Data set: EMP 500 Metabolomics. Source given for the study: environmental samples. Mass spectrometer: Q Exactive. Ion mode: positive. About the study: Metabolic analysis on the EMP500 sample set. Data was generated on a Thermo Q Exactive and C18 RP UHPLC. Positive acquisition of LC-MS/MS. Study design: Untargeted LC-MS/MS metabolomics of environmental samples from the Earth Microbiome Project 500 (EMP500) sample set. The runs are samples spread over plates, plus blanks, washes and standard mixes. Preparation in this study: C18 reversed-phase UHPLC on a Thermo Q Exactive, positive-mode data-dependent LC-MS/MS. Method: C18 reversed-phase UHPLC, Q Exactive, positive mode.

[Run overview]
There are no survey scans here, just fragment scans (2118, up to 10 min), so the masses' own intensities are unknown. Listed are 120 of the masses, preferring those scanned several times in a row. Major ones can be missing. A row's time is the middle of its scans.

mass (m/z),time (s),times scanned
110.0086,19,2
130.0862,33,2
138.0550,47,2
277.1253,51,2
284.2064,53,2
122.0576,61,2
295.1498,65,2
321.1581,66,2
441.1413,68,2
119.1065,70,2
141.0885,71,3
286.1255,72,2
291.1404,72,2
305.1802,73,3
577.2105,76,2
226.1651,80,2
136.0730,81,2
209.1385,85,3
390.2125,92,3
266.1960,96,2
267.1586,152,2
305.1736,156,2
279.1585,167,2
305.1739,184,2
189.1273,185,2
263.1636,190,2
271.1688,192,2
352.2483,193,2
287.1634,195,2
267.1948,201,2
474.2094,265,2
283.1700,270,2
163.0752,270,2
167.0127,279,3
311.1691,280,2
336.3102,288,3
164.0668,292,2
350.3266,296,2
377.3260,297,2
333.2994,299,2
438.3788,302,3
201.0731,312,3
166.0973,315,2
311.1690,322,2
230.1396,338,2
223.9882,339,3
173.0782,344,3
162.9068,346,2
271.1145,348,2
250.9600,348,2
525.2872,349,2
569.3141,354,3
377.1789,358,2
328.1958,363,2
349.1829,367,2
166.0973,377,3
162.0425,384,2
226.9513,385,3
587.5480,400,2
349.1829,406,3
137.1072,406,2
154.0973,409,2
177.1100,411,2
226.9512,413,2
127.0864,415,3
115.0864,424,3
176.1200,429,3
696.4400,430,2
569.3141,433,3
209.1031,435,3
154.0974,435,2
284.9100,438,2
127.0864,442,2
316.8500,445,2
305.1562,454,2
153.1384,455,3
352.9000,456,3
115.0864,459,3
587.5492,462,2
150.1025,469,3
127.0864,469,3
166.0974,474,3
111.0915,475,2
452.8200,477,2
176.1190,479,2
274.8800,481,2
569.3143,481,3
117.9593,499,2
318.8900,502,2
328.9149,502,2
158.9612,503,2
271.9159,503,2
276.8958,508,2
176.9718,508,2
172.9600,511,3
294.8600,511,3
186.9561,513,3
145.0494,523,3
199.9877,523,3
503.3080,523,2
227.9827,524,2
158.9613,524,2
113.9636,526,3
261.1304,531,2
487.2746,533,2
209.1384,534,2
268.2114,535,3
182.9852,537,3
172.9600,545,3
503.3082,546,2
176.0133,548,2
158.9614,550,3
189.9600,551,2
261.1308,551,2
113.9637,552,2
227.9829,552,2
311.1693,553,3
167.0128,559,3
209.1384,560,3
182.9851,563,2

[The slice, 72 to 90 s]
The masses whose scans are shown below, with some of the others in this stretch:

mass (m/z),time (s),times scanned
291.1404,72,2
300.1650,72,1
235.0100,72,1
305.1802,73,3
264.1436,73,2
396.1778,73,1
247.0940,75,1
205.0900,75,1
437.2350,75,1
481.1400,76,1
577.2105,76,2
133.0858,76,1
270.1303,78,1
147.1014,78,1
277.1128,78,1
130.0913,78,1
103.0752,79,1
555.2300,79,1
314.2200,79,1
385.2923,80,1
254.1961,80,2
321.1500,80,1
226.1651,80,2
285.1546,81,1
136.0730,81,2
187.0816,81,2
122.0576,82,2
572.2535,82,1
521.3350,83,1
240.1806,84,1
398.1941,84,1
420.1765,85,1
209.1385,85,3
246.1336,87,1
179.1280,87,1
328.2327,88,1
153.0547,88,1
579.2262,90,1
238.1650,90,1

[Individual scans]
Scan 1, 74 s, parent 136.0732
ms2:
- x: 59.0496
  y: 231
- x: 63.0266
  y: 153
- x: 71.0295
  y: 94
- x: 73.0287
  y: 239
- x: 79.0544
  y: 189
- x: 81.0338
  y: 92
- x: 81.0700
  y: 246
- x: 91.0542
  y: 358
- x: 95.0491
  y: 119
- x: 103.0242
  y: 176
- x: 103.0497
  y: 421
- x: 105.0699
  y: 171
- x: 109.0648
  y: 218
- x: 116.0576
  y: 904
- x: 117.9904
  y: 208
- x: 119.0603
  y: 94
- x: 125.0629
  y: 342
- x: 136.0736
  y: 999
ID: Ion formula C6H11NNaO+; adduct and structure open. Another ion of the same compound would help confirm this.

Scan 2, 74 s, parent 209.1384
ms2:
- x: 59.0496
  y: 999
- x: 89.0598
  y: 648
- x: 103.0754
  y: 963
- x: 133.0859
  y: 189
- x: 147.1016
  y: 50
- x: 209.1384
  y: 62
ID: Ion formula C9H21O5+; adduct and structure open. Estimated probability 1.00. Likely class: Organooxygen compounds.
Fragment ions: m/z 59.0496 C3H7O+ | m/z 89.0598 C4H9O2+ | m/z 103.0754 C5H11O2+ | m/z 133.0859 C6H13O3+ (C3H8O2 lost) | m/z 147.1016 C7H15O3+ (C2H6O2 lost) | m/z 209.1384 precursor

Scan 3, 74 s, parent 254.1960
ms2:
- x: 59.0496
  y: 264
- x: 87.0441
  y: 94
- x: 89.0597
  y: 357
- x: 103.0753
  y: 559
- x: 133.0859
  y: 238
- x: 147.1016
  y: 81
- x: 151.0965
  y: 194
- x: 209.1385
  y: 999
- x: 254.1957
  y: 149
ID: Ion C11H28NO5+, likely [M+NH4]+ of C11H24O5; structure open. Estimated probability 0.76.
Structure candidates for C11H24O5 [M+NH4]+, most likely first: 1-[2-[2-(2-ethoxyethoxy)ethoxy]ethoxy]-2-methoxyethane, CCOCCOCCOCCOCCOC (21%) | none of these (79%)
Fragment ions: m/z 59.0496 C3H7O+ | m/z 87.0441 C4H7O2+ | m/z 89.0597 C4H9O2+ | m/z 103.0753 C5H11O2+ | m/z 133.0859 C6H13O3+ | m/z 151.0965 C6H15O4+ | m/z 209.1385 C9H21O5+ (C2H7N lost) | m/z 254.1957 precursor

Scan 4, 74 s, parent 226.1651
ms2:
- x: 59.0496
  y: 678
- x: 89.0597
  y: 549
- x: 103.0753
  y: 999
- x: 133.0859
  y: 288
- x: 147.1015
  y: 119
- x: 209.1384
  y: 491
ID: [M+NH4]+ of C9H20O5; best candidate, uncertain: COCCOCCOCCOCCO. Estimated probability 0.69. Likely class: Organooxygen compounds.
Structure candidates for C9H20O5 [M+NH4]+, most likely first: COCCOCCOCCOCCO (69%) | none of these (31%)
Fragment ions: m/z 59.0496 C3H7O+ | m/z 89.0597 C4H9O2+ | m/z 103.0753 C5H11O2+ | m/z 133.0859 C6H13O3+ | m/z 147.1015 C7H15O3+ | m/z 209.1384 C9H21O5+ (NH3 lost)

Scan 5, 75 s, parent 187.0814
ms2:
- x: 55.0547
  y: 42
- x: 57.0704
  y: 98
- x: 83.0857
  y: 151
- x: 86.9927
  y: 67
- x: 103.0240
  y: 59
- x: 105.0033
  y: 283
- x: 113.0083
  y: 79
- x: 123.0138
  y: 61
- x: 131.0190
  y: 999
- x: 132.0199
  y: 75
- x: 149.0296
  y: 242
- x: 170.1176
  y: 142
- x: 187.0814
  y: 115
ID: Mass differences fit C4H8 to 131.0190.

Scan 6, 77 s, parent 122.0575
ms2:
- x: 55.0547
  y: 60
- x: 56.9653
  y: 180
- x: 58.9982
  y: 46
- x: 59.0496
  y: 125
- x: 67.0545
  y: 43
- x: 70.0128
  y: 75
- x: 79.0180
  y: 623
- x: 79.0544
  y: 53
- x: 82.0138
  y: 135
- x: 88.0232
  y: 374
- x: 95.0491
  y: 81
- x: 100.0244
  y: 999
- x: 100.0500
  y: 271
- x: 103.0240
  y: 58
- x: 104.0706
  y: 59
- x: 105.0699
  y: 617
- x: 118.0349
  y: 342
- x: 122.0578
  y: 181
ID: By mass alone: 59.0496 C3H7O+, 55.0547 C4H7+.

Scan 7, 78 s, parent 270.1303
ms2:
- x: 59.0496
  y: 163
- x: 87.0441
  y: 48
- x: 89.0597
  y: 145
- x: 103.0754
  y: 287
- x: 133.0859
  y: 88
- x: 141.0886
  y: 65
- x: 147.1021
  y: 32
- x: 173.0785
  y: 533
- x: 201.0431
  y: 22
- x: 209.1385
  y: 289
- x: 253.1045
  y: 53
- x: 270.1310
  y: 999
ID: Mass differences fit C5H7NO3 to 141.0886. By mass alone: 147.1021 C7H15O3+, 133.0859 C6H13O3+, 103.0754 C5H11O2+, 89.0597 C4H9O2+, 87.0441 C4H7O2+, 59.0496 C3H7O+. Formula candidates: C11H21NNaO5+, score 0.14.

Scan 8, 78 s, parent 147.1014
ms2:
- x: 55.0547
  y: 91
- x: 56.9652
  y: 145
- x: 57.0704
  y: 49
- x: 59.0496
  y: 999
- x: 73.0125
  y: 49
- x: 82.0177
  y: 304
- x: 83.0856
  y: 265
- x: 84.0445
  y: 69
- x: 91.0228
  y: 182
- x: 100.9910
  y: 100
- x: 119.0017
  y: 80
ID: Ion formula C7H15O3+; adduct and structure open. Possibly formed in the source. Estimated probability 0.99.
Fragment ions: m/z 55.0547 C4H7+ (C3H8O3 lost) | m/z 57.0704 C4H9+ (C3H6O3 lost) | m/z 59.0496 C3H7O+ (C4H8O2 lost) | m/z 83.0856 C6H11+ (CH2O2 + H2O lost)

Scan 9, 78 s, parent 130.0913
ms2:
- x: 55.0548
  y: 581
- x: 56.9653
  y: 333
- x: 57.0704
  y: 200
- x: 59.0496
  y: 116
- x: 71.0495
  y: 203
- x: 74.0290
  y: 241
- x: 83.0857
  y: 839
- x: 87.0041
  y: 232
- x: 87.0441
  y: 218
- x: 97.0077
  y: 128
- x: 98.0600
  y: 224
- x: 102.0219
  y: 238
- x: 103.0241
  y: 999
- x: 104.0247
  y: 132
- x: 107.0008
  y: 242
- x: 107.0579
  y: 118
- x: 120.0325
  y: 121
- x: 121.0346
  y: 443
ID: Mass differences fit C4H8 to 74.0290.

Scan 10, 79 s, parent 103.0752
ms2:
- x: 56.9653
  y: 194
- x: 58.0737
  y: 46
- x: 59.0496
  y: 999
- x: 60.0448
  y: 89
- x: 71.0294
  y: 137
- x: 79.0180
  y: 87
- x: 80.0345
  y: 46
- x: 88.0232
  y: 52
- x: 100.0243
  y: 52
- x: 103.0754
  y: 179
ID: Ion C5H11O2+, likely [M+H]+ of C5H10O2; structure open. Estimated probability 0.81.
Structure candidates for C5H10O2 [M+H]+, most likely first: 2,4-Dimethyl-1,3-dioxolane, CC1COC(C)O1 (15%) | none of these (85%)
Fragment ions: m/z 59.0496 C3H7O+ (C2H4O lost) | m/z 103.0754 precursor

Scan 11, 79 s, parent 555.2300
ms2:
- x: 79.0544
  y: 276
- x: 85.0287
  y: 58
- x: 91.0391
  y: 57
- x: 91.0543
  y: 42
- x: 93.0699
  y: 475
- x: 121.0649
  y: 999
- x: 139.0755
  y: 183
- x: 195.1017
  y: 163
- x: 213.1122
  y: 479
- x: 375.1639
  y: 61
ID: By mass alone: 121.0649 C8H9O+, 93.0699 C7H9+, 91.0391 C3H7O3+, 85.0287 C4H5O2+, 79.0544 C6H7+.

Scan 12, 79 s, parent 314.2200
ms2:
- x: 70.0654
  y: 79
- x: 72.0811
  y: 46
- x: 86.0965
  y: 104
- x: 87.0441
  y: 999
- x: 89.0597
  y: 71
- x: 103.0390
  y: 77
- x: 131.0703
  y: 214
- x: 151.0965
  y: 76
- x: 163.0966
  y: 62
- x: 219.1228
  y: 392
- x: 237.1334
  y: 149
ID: By mass alone: 103.0390 C4H7O3+, 89.0597 C4H9O2+, 87.0441 C4H7O2+, 86.0965 C5H12N+, 70.0654 C4H8N+.

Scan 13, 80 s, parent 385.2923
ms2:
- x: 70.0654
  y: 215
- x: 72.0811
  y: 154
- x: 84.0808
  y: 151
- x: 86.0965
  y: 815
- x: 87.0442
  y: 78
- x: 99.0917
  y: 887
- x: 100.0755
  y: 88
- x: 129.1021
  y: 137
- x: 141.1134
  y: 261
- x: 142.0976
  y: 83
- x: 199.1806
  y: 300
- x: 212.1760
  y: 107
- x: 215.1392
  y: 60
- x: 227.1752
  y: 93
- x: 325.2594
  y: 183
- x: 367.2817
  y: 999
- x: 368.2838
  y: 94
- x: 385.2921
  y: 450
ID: [M+H]+ of C18H36N6O3; a weak lead is CC(C)CC(N)C(=O)NC(CC(C)C)C(=O)NC(C=O)CCCN=C(N)N or something close to it. Estimated probability 0.50. Likely class: Carboxylic acids and derivatives.
Structure candidates for C18H36N6O3 [M+H]+, most likely first: CC(C)CC(N)C(=O)NC(CC(C)C)C(=O)NC(C=O)CCCN=C(N)N (18%) | CCC(C)C(NC(=O)C(N)CC(C)C)C(=O)NC(C=O)CCCN=C(N)N (3%) | none of these (79%)
Fragment ions: m/z 70.0654 C4H8N+ | m/z 72.0811 C4H10N+ | m/z 84.0808 C5H10N+ | m/z 86.0965 C5H12N+ | m/z 87.0442 C4H7O2+ | m/z 99.0917 C5H11N2+ | m/z 100.0755 C5H10NO+ | m/z 129.1021 C6H13N2O+ | m/z 141.1134 C6H13N4+ | m/z 142.0976 C6H12N3O+ | m/z 199.1806 C11H23N2O+ | m/z 212.1760 C11H22N3O+ | m/z 215.1392 C10H19N2O3+ | m/z 227.1752 C12H23N2O2+ | m/z 325.2594 C17H33N4O2+ (CH4N2O lost) | m/z 367.2817 C18H35N6O2+ (H2O lost) | m/z 385.2921 precursor

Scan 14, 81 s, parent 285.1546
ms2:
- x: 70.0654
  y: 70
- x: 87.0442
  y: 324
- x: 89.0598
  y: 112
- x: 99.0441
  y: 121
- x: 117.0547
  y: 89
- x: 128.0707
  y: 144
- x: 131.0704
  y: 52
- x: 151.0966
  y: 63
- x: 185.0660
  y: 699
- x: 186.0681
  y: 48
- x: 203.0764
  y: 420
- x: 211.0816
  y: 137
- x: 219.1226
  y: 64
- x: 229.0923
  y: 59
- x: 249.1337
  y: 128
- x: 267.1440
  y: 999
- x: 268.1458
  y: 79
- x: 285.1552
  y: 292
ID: Best ion formula, uncertain: C11H25O8+. Another ion of the same compound would help confirm this. Estimated probability 0.52.
Fragment ions: m/z 87.0442 C4H7O2+ | m/z 89.0598 C4H9O2+ | m/z 99.0441 C5H7O2+ | m/z 117.0547 C5H9O3+ | m/z 131.0704 C6H11O3+ | m/z 151.0966 C6H15O4+ | m/z 185.0660 C5H13O7+ | m/z 211.0816 C7H15O7+ (C4H10O lost) | m/z 219.1226 C10H19O5+ | m/z 229.0923 C7H17O8+ (C4H8 lost) | m/z 249.1337 C11H21O6+ (2 H2O lost) | m/z 267.1440 C11H23O7+ (H2O lost) | m/z 285.1552 precursor

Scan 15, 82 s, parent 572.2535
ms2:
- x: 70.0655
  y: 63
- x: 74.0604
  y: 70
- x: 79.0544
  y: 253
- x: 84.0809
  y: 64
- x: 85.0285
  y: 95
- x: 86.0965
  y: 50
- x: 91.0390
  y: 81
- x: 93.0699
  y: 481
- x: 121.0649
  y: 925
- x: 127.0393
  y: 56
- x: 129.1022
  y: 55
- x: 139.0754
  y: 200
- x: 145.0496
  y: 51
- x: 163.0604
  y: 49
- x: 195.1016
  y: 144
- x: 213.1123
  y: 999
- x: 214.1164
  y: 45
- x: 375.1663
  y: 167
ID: By mass alone: 129.1022 C6H13N2O+, 127.0393 C6H7O3+, 121.0649 C8H9O+, 93.0699 C7H9+, 91.0390 C3H7O3+, 85.0285 C4H5O2+, 84.0809 C5H10N+, 79.0544 C6H7+, 74.0604 C3H8NO+, 70.0655 C4H8N+.

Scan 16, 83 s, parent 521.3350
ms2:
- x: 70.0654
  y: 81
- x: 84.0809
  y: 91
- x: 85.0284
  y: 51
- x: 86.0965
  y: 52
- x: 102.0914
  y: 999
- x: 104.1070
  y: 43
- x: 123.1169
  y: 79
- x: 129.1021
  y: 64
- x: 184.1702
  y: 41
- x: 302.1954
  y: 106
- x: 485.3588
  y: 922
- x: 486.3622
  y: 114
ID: Mass differences fit HCl to 485.3588. By mass alone: 123.1169 C9H15+, 102.0914 C5H12NO+, 86.0965 C5H12N+, 85.0284 C4H5O2+, 84.0809 C5H10N+, 70.0654 C4H8N+.

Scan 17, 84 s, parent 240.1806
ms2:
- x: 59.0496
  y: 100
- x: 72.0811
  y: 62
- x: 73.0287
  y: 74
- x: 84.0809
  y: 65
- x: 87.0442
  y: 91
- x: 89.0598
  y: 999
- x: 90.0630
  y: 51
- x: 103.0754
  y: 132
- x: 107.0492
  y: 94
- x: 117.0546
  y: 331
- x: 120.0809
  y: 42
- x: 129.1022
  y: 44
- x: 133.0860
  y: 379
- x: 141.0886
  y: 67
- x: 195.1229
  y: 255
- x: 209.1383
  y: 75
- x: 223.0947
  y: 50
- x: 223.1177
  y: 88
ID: [M+NH4]+ of C10H22O5, probably 3,6,9,12-Tetraoxatetradecan-1-ol, CCOCCOCCOCCOCCO. Estimated probability 0.72. Likely class: Organooxygen compounds. This scan alone may not settle the call.
Structure candidates for C10H22O5 [M+NH4]+, most likely first: 3,6,9,12-Tetraoxatetradecan-1-ol, CCOCCOCCOCCOCCO (72%) | none of these (28%)
Fragment ions: m/z 59.0496 C3H7O+ | m/z 73.0287 C3H5O2+ | m/z 87.0442 C4H7O2+ | m/z 89.0598 C4H9O2+ | m/z 103.0754 C5H11O2+ from *COCCOCC | m/z 107.0492 C7H7O+ | m/z 117.0546 C5H9O3+ | m/z 195.1229 C8H19O5+ (C2H7N lost) | m/z 209.1383 C9H21O5+ (CH5N lost)

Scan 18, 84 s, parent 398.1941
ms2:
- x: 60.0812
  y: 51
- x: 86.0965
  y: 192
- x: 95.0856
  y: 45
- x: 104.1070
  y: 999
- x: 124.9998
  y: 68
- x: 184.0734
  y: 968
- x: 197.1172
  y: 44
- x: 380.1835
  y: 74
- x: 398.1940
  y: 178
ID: Ion C16H33NO8P+, likely [M+H]+ of C16H32NO8P; structure open. Estimated probability 0.82.
Structure candidates for C16H32NO8P [M+H]+, most likely first: CCCC(=O)OCC(COP(=O)([O-])OCC[N+](C)(C)C)OC(=O)CCC (16%) | CCCCCC(=O)OCC(COP(=O)([O-])OCC[N+](C)(C)C)OC(C)=O (7%) | none of these (77%)
Fragment ions: m/z 60.0812 C3H10N+ | m/z 86.0965 C5H12N+ | m/z 95.0856 C7H11+ | m/z 104.1070 C5H14NO+ | m/z 124.9998 C2H6O4P+ | m/z 184.0734 C5H15NO4P+ | m/z 197.1172 C11H17O3+ | m/z 380.1835 C16H31NO7P+ (H2O lost) | m/z 398.1940 precursor

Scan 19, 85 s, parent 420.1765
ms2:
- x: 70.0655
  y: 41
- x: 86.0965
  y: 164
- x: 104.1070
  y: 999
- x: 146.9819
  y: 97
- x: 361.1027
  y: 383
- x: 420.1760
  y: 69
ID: Elutes with scan 18, and the two masses fit one molecule, C16H32NO8P, as [M+H]+ there and [M+Na]+ here. That would make the ion C16H32NNaO8P+.
Fragment ions: m/z 70.0655 C4H8N+ | m/z 86.0965 C5H12N+ | m/z 104.1070 C5H14NO+ | m/z 146.9819 C2H5NaO4P+ | m/z 361.1027 C13H23NaO8P+ (C3H9N lost) | m/z 420.1760 precursor

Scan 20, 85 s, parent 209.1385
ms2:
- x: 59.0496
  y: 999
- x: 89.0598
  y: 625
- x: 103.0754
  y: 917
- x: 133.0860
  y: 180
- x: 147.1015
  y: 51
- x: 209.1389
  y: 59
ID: Comes out with scan 4, and the two masses fit one molecule, C9H20O5, as [M+NH4]+ there and [M+H]+ here. [M+H]+ of C9H20O5, probably COCCOCCOCCOCCO. Estimated probability 0.82. Likely class: Organooxygen compounds.
Structure candidates for C9H20O5 [M+H]+, most likely first: COCCOCCOCCOCCO (82%) | none of these (18%)
Fragment ions: m/z 59.0496 C3H7O+ | m/z 89.0598 C4H9O2+ | m/z 103.0754 C5H11O2+ from *CCOCCOC | m/z 133.0860 C6H13O3+ (C3H8O2 lost) | m/z 147.1015 C7H15O3+ from *CCOCCOCCOC | m/z 209.1389 precursor

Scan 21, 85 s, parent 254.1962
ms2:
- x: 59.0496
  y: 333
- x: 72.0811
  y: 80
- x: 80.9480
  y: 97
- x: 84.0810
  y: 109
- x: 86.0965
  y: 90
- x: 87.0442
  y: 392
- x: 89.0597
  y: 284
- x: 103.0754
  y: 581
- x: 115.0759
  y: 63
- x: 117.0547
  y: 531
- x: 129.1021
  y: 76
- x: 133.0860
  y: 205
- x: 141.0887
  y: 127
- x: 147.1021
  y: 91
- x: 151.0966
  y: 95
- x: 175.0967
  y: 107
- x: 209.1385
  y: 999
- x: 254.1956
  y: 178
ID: Ion C11H28NO5+, likely [M+NH4]+ of C11H24O5; structure open. This scan alone may not settle the call. Estimated probability 0.70.
Fragment ions: m/z 59.0496 C3H7O+ | m/z 87.0442 C4H7O2+ | m/z 89.0597 C4H9O2+ | m/z 103.0754 C5H11O2+ | m/z 115.0759 C6H11O2+ | m/z 117.0547 C5H9O3+ | m/z 133.0860 C6H13O3+ | m/z 151.0966 C6H15O4+ | m/z 209.1385 C9H21O5+ (C2H7N lost) | m/z 254.1956 precursor

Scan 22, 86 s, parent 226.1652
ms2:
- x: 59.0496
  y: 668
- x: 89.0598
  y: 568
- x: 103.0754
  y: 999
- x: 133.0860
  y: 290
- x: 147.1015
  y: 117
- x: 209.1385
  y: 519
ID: Comes out with scan 20, and together they fit one molecule, C9H20O5, as [M+H]+ there and [M+NH4]+ here. The ion is then C9H24NO5+.
Structure candidates for C9H20O5 [M+NH4]+, most likely first: COCCOCCOCCOCCO (45%) | 3-[2-[2-(2-hydroxyethoxy)ethoxy]ethoxy]propan-1-ol, OCCCOCCOCCOCCO (in silico) (5%) | 1-[2-[2-(2-hydroxyethoxy)ethoxy]ethoxy]propan-2-ol, CC(O)COCCOCCOCCO (in silico) (3%) | none of these (47%)
Fragment ions: m/z 59.0496 C3H7O+ | m/z 89.0598 C4H9O2+ | m/z 103.0754 C5H11O2+ | m/z 133.0860 C6H13O3+ | m/z 147.1015 C7H15O3+ | m/z 209.1385 C9H21O5+ (NH3 lost)

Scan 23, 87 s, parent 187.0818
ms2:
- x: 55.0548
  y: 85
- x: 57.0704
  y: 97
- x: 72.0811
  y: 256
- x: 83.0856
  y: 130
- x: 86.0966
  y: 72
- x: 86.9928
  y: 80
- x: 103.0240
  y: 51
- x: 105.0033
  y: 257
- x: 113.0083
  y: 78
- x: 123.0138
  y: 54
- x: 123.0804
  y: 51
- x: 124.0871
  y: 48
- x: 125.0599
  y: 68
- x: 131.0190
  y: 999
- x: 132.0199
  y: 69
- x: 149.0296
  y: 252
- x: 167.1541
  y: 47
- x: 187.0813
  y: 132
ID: Mass differences fit C4H8 to 131.0190.

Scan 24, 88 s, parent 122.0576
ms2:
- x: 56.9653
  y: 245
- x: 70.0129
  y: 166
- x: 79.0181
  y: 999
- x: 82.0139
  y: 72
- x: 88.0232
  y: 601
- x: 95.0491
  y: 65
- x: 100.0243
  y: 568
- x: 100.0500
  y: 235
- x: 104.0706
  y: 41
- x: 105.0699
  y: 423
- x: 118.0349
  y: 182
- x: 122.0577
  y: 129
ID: No annotation.

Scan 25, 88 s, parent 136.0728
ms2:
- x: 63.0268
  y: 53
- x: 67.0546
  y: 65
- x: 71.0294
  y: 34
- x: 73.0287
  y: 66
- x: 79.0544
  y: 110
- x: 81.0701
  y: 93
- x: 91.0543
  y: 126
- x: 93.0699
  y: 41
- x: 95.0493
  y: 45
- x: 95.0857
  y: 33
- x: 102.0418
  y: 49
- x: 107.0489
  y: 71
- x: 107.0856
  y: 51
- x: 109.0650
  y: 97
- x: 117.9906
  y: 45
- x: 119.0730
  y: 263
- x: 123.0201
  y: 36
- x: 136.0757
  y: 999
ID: By mass alone: 81.0701 C6H9+, 67.0546 C5H7+.

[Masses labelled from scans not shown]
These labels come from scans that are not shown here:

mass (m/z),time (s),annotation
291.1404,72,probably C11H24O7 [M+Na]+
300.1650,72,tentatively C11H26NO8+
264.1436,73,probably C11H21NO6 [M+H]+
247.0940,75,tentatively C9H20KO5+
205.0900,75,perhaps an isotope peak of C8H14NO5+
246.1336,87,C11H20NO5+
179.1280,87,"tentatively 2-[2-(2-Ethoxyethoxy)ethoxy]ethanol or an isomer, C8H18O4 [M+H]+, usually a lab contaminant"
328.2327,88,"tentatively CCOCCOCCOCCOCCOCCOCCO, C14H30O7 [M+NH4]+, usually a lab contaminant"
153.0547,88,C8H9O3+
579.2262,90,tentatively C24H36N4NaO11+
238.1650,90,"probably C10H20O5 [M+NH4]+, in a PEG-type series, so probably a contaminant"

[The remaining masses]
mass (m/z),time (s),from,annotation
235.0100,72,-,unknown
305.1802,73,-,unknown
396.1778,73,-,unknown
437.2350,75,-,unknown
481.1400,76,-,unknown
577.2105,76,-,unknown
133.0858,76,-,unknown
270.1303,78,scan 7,unknown
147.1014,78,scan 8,C7H15O3+
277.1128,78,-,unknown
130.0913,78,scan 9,unknown
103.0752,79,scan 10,probably C5H10O2 [M+H]+
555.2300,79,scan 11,unknown
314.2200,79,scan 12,unknown
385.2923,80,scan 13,"tentatively CC(C)CC(N)C(=O)NC(CC(C)C)C(=O)NC(C=O)CCCN=C(N)N or an isomer, C18H36N6O3 [M+H]+"
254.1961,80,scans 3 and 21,probably C11H24O5 [M+NH4]+
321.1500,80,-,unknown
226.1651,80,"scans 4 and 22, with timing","probably [M+NH4]+ of the molecule that gives 209.1385 (likely COCCOCCOCCOCCO), usually a lab contaminant"
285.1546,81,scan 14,tentatively C11H25O8+
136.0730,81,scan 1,probably C6H11NNaO+
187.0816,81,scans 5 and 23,unknown
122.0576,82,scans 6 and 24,unknown
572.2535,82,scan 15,unknown
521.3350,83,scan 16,unknown
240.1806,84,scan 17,"likely 3,6,9,12-Tetraoxatetradecan-1-ol, C10H22O5 [M+NH4]+, usually a lab contaminant"
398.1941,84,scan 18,probably C16H32NO8P [M+H]+
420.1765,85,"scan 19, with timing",probably [M+Na]+ of the molecule that gives 398.1941 (C16H32NO8P)
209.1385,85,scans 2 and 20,"likely COCCOCCOCCOCCO, C9H20O5 [M+H]+, usually a lab contaminant"

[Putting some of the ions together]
- At 84 s, 2 masses probably come from one molecule, C16H32NO8P: 398.1941 [M+H]+ and 420.1765 [M+Na]+.
- At 85 s, 2 masses probably come from one molecule, likely COCCOCCOCCOCCO (C9H20O5), usually a lab contaminant: 209.1385 [M+H]+ and 226.1651 [M+NH4]+.